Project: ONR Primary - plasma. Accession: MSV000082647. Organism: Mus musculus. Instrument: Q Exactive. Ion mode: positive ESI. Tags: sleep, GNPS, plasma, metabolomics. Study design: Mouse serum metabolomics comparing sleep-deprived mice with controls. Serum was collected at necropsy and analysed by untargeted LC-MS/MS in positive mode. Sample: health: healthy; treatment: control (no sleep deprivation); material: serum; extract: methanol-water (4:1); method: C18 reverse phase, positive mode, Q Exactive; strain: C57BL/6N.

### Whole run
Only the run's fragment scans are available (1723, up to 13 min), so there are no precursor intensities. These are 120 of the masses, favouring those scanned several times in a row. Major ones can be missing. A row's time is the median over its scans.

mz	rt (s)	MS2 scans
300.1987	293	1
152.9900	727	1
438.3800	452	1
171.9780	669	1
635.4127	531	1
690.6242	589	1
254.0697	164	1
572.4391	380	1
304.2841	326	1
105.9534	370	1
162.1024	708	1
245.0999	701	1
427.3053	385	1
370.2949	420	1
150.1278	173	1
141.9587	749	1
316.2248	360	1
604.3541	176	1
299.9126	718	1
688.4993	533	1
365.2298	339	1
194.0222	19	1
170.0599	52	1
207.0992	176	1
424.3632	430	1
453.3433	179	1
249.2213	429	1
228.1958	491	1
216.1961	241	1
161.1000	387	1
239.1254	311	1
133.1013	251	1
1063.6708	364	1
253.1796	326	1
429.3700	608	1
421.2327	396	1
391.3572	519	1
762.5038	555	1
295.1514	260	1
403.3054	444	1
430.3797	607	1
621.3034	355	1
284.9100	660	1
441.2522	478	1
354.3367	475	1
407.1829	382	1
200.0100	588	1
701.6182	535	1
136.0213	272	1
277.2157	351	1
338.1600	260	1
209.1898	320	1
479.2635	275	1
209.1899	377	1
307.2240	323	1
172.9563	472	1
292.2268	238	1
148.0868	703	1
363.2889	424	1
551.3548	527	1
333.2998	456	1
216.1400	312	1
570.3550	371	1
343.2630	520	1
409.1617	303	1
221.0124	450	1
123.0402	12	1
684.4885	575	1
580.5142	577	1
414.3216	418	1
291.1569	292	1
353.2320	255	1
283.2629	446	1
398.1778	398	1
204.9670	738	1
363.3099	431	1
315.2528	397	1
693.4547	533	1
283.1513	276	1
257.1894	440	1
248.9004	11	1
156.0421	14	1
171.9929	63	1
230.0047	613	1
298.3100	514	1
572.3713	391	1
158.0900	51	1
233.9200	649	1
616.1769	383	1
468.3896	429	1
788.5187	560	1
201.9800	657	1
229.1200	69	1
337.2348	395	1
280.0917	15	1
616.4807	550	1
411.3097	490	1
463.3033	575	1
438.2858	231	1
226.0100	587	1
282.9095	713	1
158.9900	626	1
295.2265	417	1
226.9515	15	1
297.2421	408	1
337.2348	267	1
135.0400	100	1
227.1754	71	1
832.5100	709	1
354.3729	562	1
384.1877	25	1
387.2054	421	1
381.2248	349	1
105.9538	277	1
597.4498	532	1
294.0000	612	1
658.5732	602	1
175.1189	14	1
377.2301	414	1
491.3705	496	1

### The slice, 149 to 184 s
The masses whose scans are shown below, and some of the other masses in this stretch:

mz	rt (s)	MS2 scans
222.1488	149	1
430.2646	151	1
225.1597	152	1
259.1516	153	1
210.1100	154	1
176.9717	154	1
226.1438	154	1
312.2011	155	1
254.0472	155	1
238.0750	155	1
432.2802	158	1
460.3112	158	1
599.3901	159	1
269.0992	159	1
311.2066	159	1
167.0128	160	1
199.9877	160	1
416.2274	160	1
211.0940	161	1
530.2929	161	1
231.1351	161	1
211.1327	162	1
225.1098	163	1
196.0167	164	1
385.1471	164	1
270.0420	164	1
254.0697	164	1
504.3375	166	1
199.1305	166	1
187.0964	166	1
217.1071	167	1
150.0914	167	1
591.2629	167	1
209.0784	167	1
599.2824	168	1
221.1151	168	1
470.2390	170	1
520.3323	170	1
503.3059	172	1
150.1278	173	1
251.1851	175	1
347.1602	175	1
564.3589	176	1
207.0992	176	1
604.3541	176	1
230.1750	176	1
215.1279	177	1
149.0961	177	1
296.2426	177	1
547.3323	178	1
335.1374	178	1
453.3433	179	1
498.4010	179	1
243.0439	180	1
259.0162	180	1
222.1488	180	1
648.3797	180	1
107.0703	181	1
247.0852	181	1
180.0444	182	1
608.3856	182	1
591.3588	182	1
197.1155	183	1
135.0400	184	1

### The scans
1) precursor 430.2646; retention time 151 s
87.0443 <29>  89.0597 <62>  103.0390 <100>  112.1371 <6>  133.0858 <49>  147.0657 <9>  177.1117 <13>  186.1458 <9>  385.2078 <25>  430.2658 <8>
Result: Tentatively CCOC(=O)COCCOCCOCCOCCOCCOCCOCCO (C18H36O10, [M+NH4]+). Confidence 0.68.
Peaks:
- 430.2658 C18H40NO10+ (precursor)
- 385.2078 C16H33O10+ (C2H7N lost)
- 177.1117 C8H17O4+
- 147.0657 C6H11O4+
- 133.0858 C6H13O3+
- 103.0390 C4H7O3+
- 89.0597 C4H9O2+
- 87.0443 C4H7O2+
Ranked candidates for C18H36O10 [M+NH4]+:
- CCOC(=O)COCCOCCOCCOCCOCCOCCOCCO: 68%
- COC(=O)CCOCCOCCOCCOCCOCCOCCOCCO: 5%
- other: 27%

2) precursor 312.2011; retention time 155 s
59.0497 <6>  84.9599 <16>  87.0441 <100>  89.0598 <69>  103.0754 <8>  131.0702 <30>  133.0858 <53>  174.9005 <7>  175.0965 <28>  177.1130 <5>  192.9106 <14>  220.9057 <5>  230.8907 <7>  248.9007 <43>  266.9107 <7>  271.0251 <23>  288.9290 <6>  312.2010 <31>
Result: Tentatively COCCOCCOCCOCCOCCC(=O)OC (C13H26O7, [M+NH4]+). Confidence 0.53.
Peaks:
- 312.2010 C13H30NO7+ (precursor)
- 177.1130 C8H17O4+ (C5H13NO3 lost)
- 133.0858 C6H13O3+ (C7H17NO4 lost)
- 131.0702 C6H11O3+
- 103.0754 C5H11O2+
- 89.0598 C4H9O2+
- 87.0441 C4H7O2+
- 59.0497 C3H7O+
Ranked candidates for C13H26O7 [M+NH4]+:
- COCCOCCOCCOCCOCCC(=O)OC: 53%
- COCCOCCOCCOCCOCCOCC=O: 7%
- other: 40%

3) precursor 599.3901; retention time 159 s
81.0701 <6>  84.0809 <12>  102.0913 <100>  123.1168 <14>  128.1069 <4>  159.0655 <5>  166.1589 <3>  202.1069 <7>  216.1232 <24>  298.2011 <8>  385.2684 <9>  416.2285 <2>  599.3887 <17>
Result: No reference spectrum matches. Ranked ion formulas (unconfirmed): C31H55N2O9+ 0.56. Assuming C31H55N2O9+: assigned product ions: 385.2684 C20H37N2O5+, 298.2011 C16H28NO4+, 216.1232 C10H18NO4+, 202.1069 C9H16NO4+, 159.0655 C7H11O4+, 128.1069 C7H14NO+, 123.1168 C9H15+, 102.0913 C5H12NO+, 84.0809 C5H10N+, 81.0701 C6H9+.

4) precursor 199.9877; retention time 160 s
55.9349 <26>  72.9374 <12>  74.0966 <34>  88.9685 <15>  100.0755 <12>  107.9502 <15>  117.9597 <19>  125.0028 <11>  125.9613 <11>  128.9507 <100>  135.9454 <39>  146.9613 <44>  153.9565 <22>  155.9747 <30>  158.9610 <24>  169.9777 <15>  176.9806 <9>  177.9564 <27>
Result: Reads as inorganic or metal-containing ion. Confidence 0.80.

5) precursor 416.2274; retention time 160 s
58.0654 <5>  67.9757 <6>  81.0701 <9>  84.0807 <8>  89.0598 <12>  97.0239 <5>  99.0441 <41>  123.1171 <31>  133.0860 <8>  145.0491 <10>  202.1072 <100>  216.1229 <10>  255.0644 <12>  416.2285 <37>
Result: Tentative composition C20H34NO8+. Confidence 0.56.
Peaks:
- 416.2285 C20H34NO8+ (precursor)
- 216.1229 C10H18NO4+
- 202.1072 C9H16NO4+
- 145.0491 C6H9O4+
- 133.0860 C6H13O3+
- 123.1171 C9H15+
- 99.0441 C5H7O2+
- 89.0598 C4H9O2+
- 84.0807 C5H10N+
- 81.0701 C6H9+
- 58.0654 C3H8N+

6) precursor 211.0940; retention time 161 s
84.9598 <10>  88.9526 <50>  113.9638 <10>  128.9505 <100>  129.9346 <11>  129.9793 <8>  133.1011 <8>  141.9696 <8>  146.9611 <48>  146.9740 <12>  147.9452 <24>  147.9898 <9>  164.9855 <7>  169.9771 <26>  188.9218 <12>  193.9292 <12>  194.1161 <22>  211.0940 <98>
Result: Reads as inorganic or metal-containing ion. This scan alone may not settle the call. Confidence 0.78.

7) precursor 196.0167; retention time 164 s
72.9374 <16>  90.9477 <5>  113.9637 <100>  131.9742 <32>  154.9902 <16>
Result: Reads as inorganic or metal-containing ion. Confidence 0.80.

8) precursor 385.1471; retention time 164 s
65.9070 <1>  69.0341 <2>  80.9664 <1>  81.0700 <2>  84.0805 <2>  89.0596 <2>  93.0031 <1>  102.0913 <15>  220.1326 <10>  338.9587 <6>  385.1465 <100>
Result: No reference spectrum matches. Formula: undetermined. Small ions: 102.0913 C5H12NO+, 89.0596 C4H9O2+, 84.0805 C5H10N+, 81.0700 C6H9+, 69.0341 C4H5O+.

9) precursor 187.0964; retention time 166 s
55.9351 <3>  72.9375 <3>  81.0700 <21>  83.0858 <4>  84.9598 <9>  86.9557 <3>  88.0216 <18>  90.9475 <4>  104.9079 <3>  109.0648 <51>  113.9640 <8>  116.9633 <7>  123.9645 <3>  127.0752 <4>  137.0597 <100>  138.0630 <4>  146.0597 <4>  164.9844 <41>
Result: Likely formula C9H14O4 ([M+H]+, ion C9H15O4+). Confidence 0.95.
Peaks:
- 137.0597 C8H9O2+
- 109.0648 C7H9O+ (C2H6O3 lost)
- 83.0858 C6H11+ (C3H4O4 lost)
- 81.0700 C6H9+ (C3H6O4 lost)

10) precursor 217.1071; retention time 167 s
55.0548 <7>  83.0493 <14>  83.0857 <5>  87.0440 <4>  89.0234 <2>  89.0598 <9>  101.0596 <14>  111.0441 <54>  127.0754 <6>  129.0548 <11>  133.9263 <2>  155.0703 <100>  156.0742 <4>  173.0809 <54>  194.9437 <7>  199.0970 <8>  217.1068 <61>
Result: Composition C10H17O5+; not identified further. Confidence 0.99.
Peaks:
- 217.1068 C10H17O5+ (precursor)
- 199.0970 C10H15O4+ (H2O lost)
- 173.0809 C8H13O4+ (C2H4O lost)
- 155.0703 C8H11O3+ (C2H6O2 lost)
- 129.0548 C6H9O3+ (C4H8O2 lost)
- 127.0754 C7H11O2+ (C3H6O3 lost)
- 111.0441 C6H7O2+ (C4H10O3 lost)
- 101.0596 C5H9O2+ (C5H8O3 lost)
- 89.0598 C4H9O2+ (C6H8O3 lost)
- 87.0440 C4H7O2+ (C6H10O3 lost)
- 83.0857 C6H11+ (C4H6O5 lost)
- 83.0493 C5H7O+ (C5H10O4 lost)
- 55.0548 C4H7+ (C6H10O5 lost)

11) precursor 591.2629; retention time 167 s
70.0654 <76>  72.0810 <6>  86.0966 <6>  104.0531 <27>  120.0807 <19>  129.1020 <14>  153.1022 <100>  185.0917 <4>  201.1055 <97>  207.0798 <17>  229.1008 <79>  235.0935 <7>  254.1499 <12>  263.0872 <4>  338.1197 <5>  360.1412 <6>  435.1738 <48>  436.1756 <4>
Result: Likely formula C24H42N6O7S2 ([M+H]+, ion C24H43N6O7S2+). Confidence 1.00. Class: Polypeptides.
Peaks:
- 435.1738 C17H31N4O5S2+ (C7H12N2O2 lost)
- 360.1412 C15H26N3O3S2+
- 338.1197 C12H24N3O4S2+
- 263.0872 C9H15N2O7+
- 254.1499 C12H20N3O3+
- 201.1055 C9H17N2OS+
- 185.0917 C8H13N2O3+
- 153.1022 C8H13N2O+
- 129.1020 C6H13N2O+
- 120.0807 C8H10N+
- 104.0531 C4H10NS+
- 86.0966 C5H12N+
- 72.0810 C4H10N+
- 70.0654 C4H8N+
Ranked candidates for C24H42N6O7S2 [M+H]+:
- CSCCC(NC(=O)C(CCSC)NC(=O)C1CCCN1C(=O)C(NC(=O)CN)C(C)C)C(=O)NCC(=O)O (in silico): 18%
- other: 82%

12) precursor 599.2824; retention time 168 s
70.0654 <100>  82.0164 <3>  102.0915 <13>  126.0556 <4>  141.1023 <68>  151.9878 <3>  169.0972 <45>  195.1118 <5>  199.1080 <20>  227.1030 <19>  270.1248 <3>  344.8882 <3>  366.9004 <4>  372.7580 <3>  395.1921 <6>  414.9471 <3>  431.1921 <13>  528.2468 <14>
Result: Likely formula C29H38N6O8 ([M+H]+, ion C29H39N6O8+). Confidence 0.99. Class: Polypeptides.
Peaks:
- 528.2468 C26H34N5O7+ (C3H5NO lost)
- 431.1921 C21H27N4O6+ (C8H12N2O2 lost)
- 395.1921 C18H27N4O6+
- 227.1030 C10H15N2O4+
- 199.1080 C9H15N2O3+
- 169.0972 C8H13N2O2+
- 141.1023 C7H13N2O+
- 102.0915 C5H12NO+
- 70.0654 C4H8N+
Ranked candidates for C29H38N6O8 [M+H]+:
- CC(N)C(=O)N1CCCC1C(=O)N1CCCC1C(=O)NC(CCC(=O)O)C(=O)NC(Cc1c[nH]c2ccccc12)C(=O)O (in silico): 22%
- other: 78%

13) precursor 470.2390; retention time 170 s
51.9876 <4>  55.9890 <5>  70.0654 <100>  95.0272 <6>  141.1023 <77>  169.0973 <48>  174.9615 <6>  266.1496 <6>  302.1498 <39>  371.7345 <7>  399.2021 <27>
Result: Likely formula C24H31N5O5 ([M+H]+, ion C24H32N5O5+). Confidence 1.00. Class: Polypeptides.
Peaks:
- 399.2021 C21H27N4O4+ (C3H5NO lost)
- 302.1498 C16H20N3O3+ (C8H12N2O2 lost)
- 266.1496 C13H20N3O3+
- 169.0973 C8H13N2O2+
- 141.1023 C7H13N2O+
- 70.0654 C4H8N+
Ranked candidates for C24H31N5O5 [M+H]+:
- CC(N)C(=O)N1CCCC1C(=O)N1CCCC1C(=O)NC(Cc1c[nH]c2ccccc12)C(=O)O (in silico): 21%
- other: 79%

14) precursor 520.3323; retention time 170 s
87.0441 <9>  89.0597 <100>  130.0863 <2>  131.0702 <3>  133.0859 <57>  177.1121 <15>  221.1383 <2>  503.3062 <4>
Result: undecaethylene glycol, C22H46O12, [M+NH4]+, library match (level 2). SMILES C(O)COCCOCCOCCOCCOCCOCCOCCOCCOCCOCCO. Compound class: Organic oxygen compounds > Organooxygen compounds.
Peaks:
- 503.3062 C22H47O12+ (NH3 lost)
- 221.1383 C10H21O5+ (piece *CCOCCOCCOCCOCCO)
- 177.1121 C8H17O4+ (piece *CCOCCOCCOCCO)
- 133.0859 C6H13O3+ (piece *CCOCCOCCO)
- 131.0702 C6H11O3+
- 89.0597 C4H9O2+ (piece *CCOCCO)
- 87.0441 C4H7O2+

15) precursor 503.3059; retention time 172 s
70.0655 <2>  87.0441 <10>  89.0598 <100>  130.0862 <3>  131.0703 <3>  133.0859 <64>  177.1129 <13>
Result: Elutes with scan 14, and together they fit one molecule, C22H46O12, as [M+NH4]+ there and [M+H]+ here. undecaethylene glycol, C22H46O12, [M+H]+, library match (level 2). SMILES OCCOCCOCCOCCOCCOCCOCCOCCOCCOCCOCCO Stereochemistry is not determined. Compound class: Organic oxygen compounds / Organooxygen compounds.
Peaks:
- 177.1129 C8H17O4+ (piece *CCOCCOCCOCCO)
- 133.0859 C6H13O3+ (piece *CCOCCOCCO)
- 131.0703 C6H11O3+
- 89.0598 C4H9O2+ (piece *CCOCCO)
- 87.0441 C4H7O2+

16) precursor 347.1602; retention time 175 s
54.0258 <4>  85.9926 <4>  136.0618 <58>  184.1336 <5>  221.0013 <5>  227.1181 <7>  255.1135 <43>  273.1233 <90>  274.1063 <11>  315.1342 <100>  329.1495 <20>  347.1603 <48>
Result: Composition C18H23N2O5+; not identified further. Confidence 0.99.
Peaks:
- 347.1603 C18H23N2O5+ (precursor)
- 329.1495 C18H21N2O4+ (H2O lost)
- 315.1342 C17H19N2O4+ (CH4O lost)
- 273.1233 C15H17N2O3+ (C3H6O2 lost)
- 255.1135 C15H15N2O2+ (C3H8O3 lost)
- 227.1181 C14H15N2O+ (C4H8O4 lost)
- 184.1336 C10H18NO2+ (C8H5NO3 lost)

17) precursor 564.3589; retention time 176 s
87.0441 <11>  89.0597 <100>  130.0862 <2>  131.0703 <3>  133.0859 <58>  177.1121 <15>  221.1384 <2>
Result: Level 2: dodecaethylene glycol | C24H50O13 | [M+NH4]+ | C(COCCOCCO)OCCOCCOCCOCCOCCOCCOCCOCCOCCO Regioisomers cannot be ruled out by MS2.
Peaks:
- 221.1384 C10H21O5+ (piece *CCOCCOCCOCCOCCO)
- 177.1121 C8H17O4+ (piece *CCOCCOCCOCCO)
- 133.0859 C6H13O3+ (piece *CCOCCOCCO)
- 131.0703 C6H11O3+
- 89.0597 C4H9O2+ (piece *CCOCCO)
- 87.0441 C4H7O2+

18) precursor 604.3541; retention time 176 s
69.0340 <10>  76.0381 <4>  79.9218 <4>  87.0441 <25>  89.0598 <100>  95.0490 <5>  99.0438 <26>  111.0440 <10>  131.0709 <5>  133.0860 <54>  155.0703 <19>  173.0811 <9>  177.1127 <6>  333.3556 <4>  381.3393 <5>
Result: Likely formula C26H50O14 ([M+NH4]+, ion C26H54NO14+). Confidence 0.91.
Peaks:
- 177.1127 C8H17O4+
- 173.0811 C8H13O4+
- 155.0703 C8H11O3+
- 133.0860 C6H13O3+
- 131.0709 C6H11O3+
- 111.0440 C6H7O2+
- 99.0438 C5H7O2+
- 95.0490 C6H7O+
- 89.0598 C4H9O2+
- 87.0441 C4H7O2+
- 69.0340 C4H5O+
Ranked candidates for C26H50O14 [M+NH4]+:
- OCCOCCOCCOCCOCCOC1COC2C(OCCOCCOCCOCCOCCO)COC12 (in silico): 11%
- OCCOCCOCCOCCOCCOCCOC1COC2C(OCCOCCOCCOCCO)COC12 (in silico): 4%
- other: 85%

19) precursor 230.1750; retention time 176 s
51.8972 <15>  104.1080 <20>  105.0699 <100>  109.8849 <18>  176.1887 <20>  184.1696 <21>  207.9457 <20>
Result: Composition C12H24NO3+; not identified further. Confidence 0.96.
Peaks:
- 184.1696 C11H22NO+ (CH2O2 lost)
- 105.0699 C8H9+
- 104.1080 C5H14NO+ (C7H10O2 lost)

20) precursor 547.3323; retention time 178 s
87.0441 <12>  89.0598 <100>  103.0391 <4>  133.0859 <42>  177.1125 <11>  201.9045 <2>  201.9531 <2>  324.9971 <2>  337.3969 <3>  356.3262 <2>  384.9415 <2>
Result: Comes out with scan 17, and together they fit one molecule, C24H50O13, as [M+NH4]+ there and [M+H]+ here. [M+H]+ of C24H50O13, probably dodecaethylene glycol, OCCOCCOCCOCCOCCOCCOCCOCCOCCOCCOCCOCCO. Confidence 0.83. Class: Organooxygen compounds.
Peaks:
- 177.1125 C8H17O4+ (piece *CCOCCOCCOCCO)
- 133.0859 C6H13O3+ (piece *CCOCCOCCO)
- 89.0598 C4H9O2+ (piece *CCOCCO)
- 87.0441 C4H7O2+
Ranked candidates for C24H50O13 [M+H]+:
- dodecaethylene glycol, OCCOCCOCCOCCOCCOCCOCCOCCOCCOCCOCCOCCO: 83%
- other: 17%

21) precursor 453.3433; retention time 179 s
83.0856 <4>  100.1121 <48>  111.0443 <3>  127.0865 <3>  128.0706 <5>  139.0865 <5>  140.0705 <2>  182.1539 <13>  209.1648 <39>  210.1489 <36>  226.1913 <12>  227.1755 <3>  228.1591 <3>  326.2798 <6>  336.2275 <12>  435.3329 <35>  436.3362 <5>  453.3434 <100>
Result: Composition C24H45N4O4+; not identified further. Confidence 1.00. Class: Lactams.
Peaks:
- 453.3434 C24H45N4O4+ (precursor)
- 435.3329 C24H43N4O3+ (H2O lost)
- 336.2275 C18H30N3O3+ (C6H15NO lost)
- 326.2798 C18H36N3O2+ (C6H9NO2 lost)
- 228.1591 C12H22NO3+
- 227.1755 C12H23N2O2+
- 226.1913 C12H24N3O+
- 210.1489 C12H20NO2+
- 209.1648 C12H21N2O+
- 182.1539 C11H20NO+
- 140.0705 C7H10NO2+
- 139.0865 C7H11N2O+
- 128.0706 C6H10NO2+
- 127.0865 C6H11N2O+
- 111.0443 C6H7O2+
- 100.1121 C6H14N+
- 83.0856 C6H11+

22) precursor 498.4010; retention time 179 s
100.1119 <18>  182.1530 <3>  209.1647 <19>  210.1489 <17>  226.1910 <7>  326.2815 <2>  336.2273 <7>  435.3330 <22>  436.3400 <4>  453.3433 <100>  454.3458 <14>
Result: Tentative composition C25H56NO8+. This spectrum alone may not be enough to confirm it. Confidence 0.56.
Peaks:
- 453.3433 C23H49O8+ (C2H7N lost)
- 435.3330 C23H47O7+
- 210.1489 C12H20NO2+
Ranked candidates for C25H52O8 [M+NH4]+:
- CCCCCCCCCCCOCCOCCOCCOCCOCCOCCOCCO: 35%
- other: 65%

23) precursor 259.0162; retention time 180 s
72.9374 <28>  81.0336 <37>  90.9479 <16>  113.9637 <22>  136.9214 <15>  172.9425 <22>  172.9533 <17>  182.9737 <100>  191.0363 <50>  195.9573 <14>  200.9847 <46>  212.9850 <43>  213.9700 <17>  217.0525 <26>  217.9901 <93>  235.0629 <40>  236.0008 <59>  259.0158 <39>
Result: Reads as inorganic or metal-containing ion. Confidence 0.80.

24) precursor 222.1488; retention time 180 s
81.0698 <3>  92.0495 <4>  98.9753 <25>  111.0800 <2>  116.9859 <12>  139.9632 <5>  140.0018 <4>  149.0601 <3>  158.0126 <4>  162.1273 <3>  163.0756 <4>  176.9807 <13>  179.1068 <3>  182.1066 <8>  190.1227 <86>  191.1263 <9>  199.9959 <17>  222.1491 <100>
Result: Tentative composition C13H20NO2+. This scan alone may not settle the call. Confidence 0.82.
Peaks:
- 222.1491 C13H20NO2+ (precursor)
- 190.1227 C12H16NO+ (CH4O lost)
- 163.0756 C10H11O2+ (C3H9N lost)
- 92.0495 C6H6N+ (C7H14O2 lost)

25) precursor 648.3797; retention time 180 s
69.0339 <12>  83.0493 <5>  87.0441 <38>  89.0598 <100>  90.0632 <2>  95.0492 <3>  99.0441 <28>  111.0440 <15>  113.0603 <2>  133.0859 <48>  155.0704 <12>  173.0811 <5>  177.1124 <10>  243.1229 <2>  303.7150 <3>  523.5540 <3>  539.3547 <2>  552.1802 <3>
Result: Likely formula C28H54O15 ([M+NH4]+, ion C28H58NO15+). Confidence 0.94.
Peaks:
- 177.1124 C8H17O4+
- 173.0811 C8H13O4+
- 155.0704 C8H11O3+
- 133.0859 C6H13O3+
- 111.0440 C6H7O2+
- 99.0441 C5H7O2+
- 89.0598 C4H9O2+
- 87.0441 C4H7O2+
- 83.0493 C5H7O+
- 69.0339 C4H5O+
Ranked candidates for C28H54O15 [M+NH4]+:
- OCCOCCOCCOCCOCCOCCOC1COC2C(OCCOCCOCCOCCOCCO)COC12 (in silico): 14%
- other: 86%

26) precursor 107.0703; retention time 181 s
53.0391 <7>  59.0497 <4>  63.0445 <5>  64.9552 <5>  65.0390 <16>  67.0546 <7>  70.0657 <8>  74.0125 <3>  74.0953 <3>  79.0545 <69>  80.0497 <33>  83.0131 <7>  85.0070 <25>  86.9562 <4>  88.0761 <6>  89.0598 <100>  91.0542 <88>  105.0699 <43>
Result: [M+H]+ of C4H10O3, probably Diethylene glycol, OCCOCCO. Some main peaks are unassigned, so the spectrum may be mixed.

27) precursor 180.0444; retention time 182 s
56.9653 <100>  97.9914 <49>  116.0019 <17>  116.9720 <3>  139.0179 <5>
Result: Likely calcium adduct ion: CaC6H10N3O+. Confidence 0.94.

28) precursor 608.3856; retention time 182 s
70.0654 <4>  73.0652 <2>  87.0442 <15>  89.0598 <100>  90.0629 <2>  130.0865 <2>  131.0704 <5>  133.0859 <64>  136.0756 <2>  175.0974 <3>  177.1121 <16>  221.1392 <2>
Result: Tentative: HO-PEG13-OH (C26H54O14, [M+NH4]+), O(CCOCCOCCOCCOCCOCCO)CCOCCOCCOCCOCCOCCOCCO, or a close isomer.
Peaks:
- 221.1392 C10H21O5+
- 177.1121 C8H17O4+
- 133.0859 C6H13O3+
- 89.0598 C4H9O2+
- 87.0442 C4H7O2+
- 73.0652 C4H9O+

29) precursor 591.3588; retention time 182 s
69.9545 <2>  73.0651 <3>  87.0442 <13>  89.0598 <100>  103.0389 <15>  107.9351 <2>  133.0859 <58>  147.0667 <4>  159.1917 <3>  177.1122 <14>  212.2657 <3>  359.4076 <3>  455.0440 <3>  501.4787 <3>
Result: Appears at about the same time as scan 28, and the two masses fit one molecule, C26H54O14, as [M+NH4]+ there and [M+H]+ here. C26H54O14, seen as [M+H]+; assigned to HO-PEG13-OH, OCCOCCOCCOCCOCCOCCOCCOCCOCCOCCOCCOCCOCCO. Confidence 0.95. Class: Organooxygen compounds.
Peaks:
- 177.1122 C8H17O4+ (piece *CCOCCOCCOCCO)
- 133.0859 C6H13O3+ (piece *CCOCCOCCO)
- 103.0389 C4H7O3+
- 89.0598 C4H9O2+ (piece *CCOCCO)
- 87.0442 C4H7O2+
Ranked candidates for C26H54O14 [M+H]+:
- HO-PEG13-OH, OCCOCCOCCOCCOCCOCCOCCOCCOCCOCCOCCOCCOCCO: 95%
- other: 5%

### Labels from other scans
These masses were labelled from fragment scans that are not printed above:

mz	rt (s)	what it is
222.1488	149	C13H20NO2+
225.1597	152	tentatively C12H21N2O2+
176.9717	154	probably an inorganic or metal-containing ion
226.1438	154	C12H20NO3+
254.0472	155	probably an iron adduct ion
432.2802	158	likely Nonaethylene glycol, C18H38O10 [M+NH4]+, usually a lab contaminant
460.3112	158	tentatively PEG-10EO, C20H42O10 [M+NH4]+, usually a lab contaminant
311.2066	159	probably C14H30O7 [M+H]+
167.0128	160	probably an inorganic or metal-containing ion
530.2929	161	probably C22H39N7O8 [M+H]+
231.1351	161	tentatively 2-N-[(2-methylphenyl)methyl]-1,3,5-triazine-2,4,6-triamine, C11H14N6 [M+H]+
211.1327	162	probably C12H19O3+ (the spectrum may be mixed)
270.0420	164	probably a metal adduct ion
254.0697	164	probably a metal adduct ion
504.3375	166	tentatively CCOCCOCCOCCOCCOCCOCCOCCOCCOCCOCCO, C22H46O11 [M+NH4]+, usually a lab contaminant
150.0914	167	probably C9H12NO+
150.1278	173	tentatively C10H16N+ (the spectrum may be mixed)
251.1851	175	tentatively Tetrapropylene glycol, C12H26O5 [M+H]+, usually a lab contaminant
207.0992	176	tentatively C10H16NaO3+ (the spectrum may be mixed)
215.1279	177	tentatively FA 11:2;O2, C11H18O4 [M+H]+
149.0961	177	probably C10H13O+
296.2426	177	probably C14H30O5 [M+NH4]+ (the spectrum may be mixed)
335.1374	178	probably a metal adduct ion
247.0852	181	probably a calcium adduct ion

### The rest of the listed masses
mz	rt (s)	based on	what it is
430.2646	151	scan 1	tentatively CCOC(=O)COCCOCCOCCOCCOCCOCCOCCO, C18H36O10 [M+NH4]+, usually a lab contaminant
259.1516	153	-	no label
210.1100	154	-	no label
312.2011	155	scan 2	tentatively COCCOCCOCCOCCOCCC(=O)OC, C13H26O7 [M+NH4]+, usually a lab contaminant
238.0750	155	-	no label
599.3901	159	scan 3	no label
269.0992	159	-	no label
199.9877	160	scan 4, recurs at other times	probably an inorganic or metal-containing ion (perhaps background, or a peak's tail)
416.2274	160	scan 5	tentatively C20H34NO8+
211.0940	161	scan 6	probably an inorganic or metal-containing ion
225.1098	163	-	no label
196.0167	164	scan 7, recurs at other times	probably an inorganic or metal-containing ion (perhaps background, or a peak's tail)
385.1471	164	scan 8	no label
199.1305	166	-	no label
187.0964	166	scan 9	probably C9H14O4 [M+H]+
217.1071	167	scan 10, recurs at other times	C10H17O5+ (perhaps background, or a peak's tail)
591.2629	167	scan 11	probably C24H42N6O7S2 [M+H]+
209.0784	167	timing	probably [M+Na]+ of the molecule that gives 187.0964 (C9H14O4)
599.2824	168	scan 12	probably C29H38N6O8 [M+H]+
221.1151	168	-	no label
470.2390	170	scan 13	probably C24H31N5O5 [M+H]+
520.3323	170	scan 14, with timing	probably [M+NH4]+ of the molecule that gives 503.3059 (putatively undecaethylene glycol), usually a lab contaminant
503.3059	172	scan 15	putatively undecaethylene glycol, C22H46O12 [M+H]+, usually a lab contaminant
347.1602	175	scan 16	C18H23N2O5+
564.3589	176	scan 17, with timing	probably [M+NH4]+ of the molecule that gives 547.3323 (likely dodecaethylene glycol), usually a lab contaminant
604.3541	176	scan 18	probably C26H50O14 [M+NH4]+
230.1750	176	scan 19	C12H24NO3+
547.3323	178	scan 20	likely dodecaethylene glycol, C24H50O13 [M+H]+, usually a lab contaminant
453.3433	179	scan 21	C24H45N4O4+
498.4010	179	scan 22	tentatively C25H56NO8+
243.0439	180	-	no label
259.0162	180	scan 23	probably an inorganic or metal-containing ion
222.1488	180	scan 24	tentatively C13H20NO2+
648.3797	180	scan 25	probably C28H54O15 [M+NH4]+
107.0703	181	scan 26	likely Diethylene glycol, C4H10O3 [M+H]+ (the spectrum may be mixed), usually a lab contaminant
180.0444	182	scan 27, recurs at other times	probably a calcium adduct ion (perhaps background, or a peak's tail)
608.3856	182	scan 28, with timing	probably [M+NH4]+ of the molecule that gives 591.3588 (HO-PEG13-OH), usually a lab contaminant
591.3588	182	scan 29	HO-PEG13-OH, C26H54O14 [M+H]+, usually a lab contaminant
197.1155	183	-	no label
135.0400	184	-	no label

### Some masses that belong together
- At 166 s, 2 masses probably come from one molecule, C9H14O4: 187.0964 [M+H]+ and 209.0784 [M+Na]+.
- At 172 s, 2 masses probably come from one molecule, putatively undecaethylene glycol (C22H46O12), usually a lab contaminant: 503.3059 [M+H]+ and 520.3323 [M+NH4]+.
- At 178 s, 2 masses probably come from one molecule, likely dodecaethylene glycol (C24H50O13), usually a lab contaminant: 547.3323 [M+H]+ and 564.3589 [M+NH4]+.
- At 182 s, 2 masses probably come from one molecule, HO-PEG13-OH (C26H54O14), usually a lab contaminant: 591.3588 [M+H]+ and 608.3856 [M+NH4]+.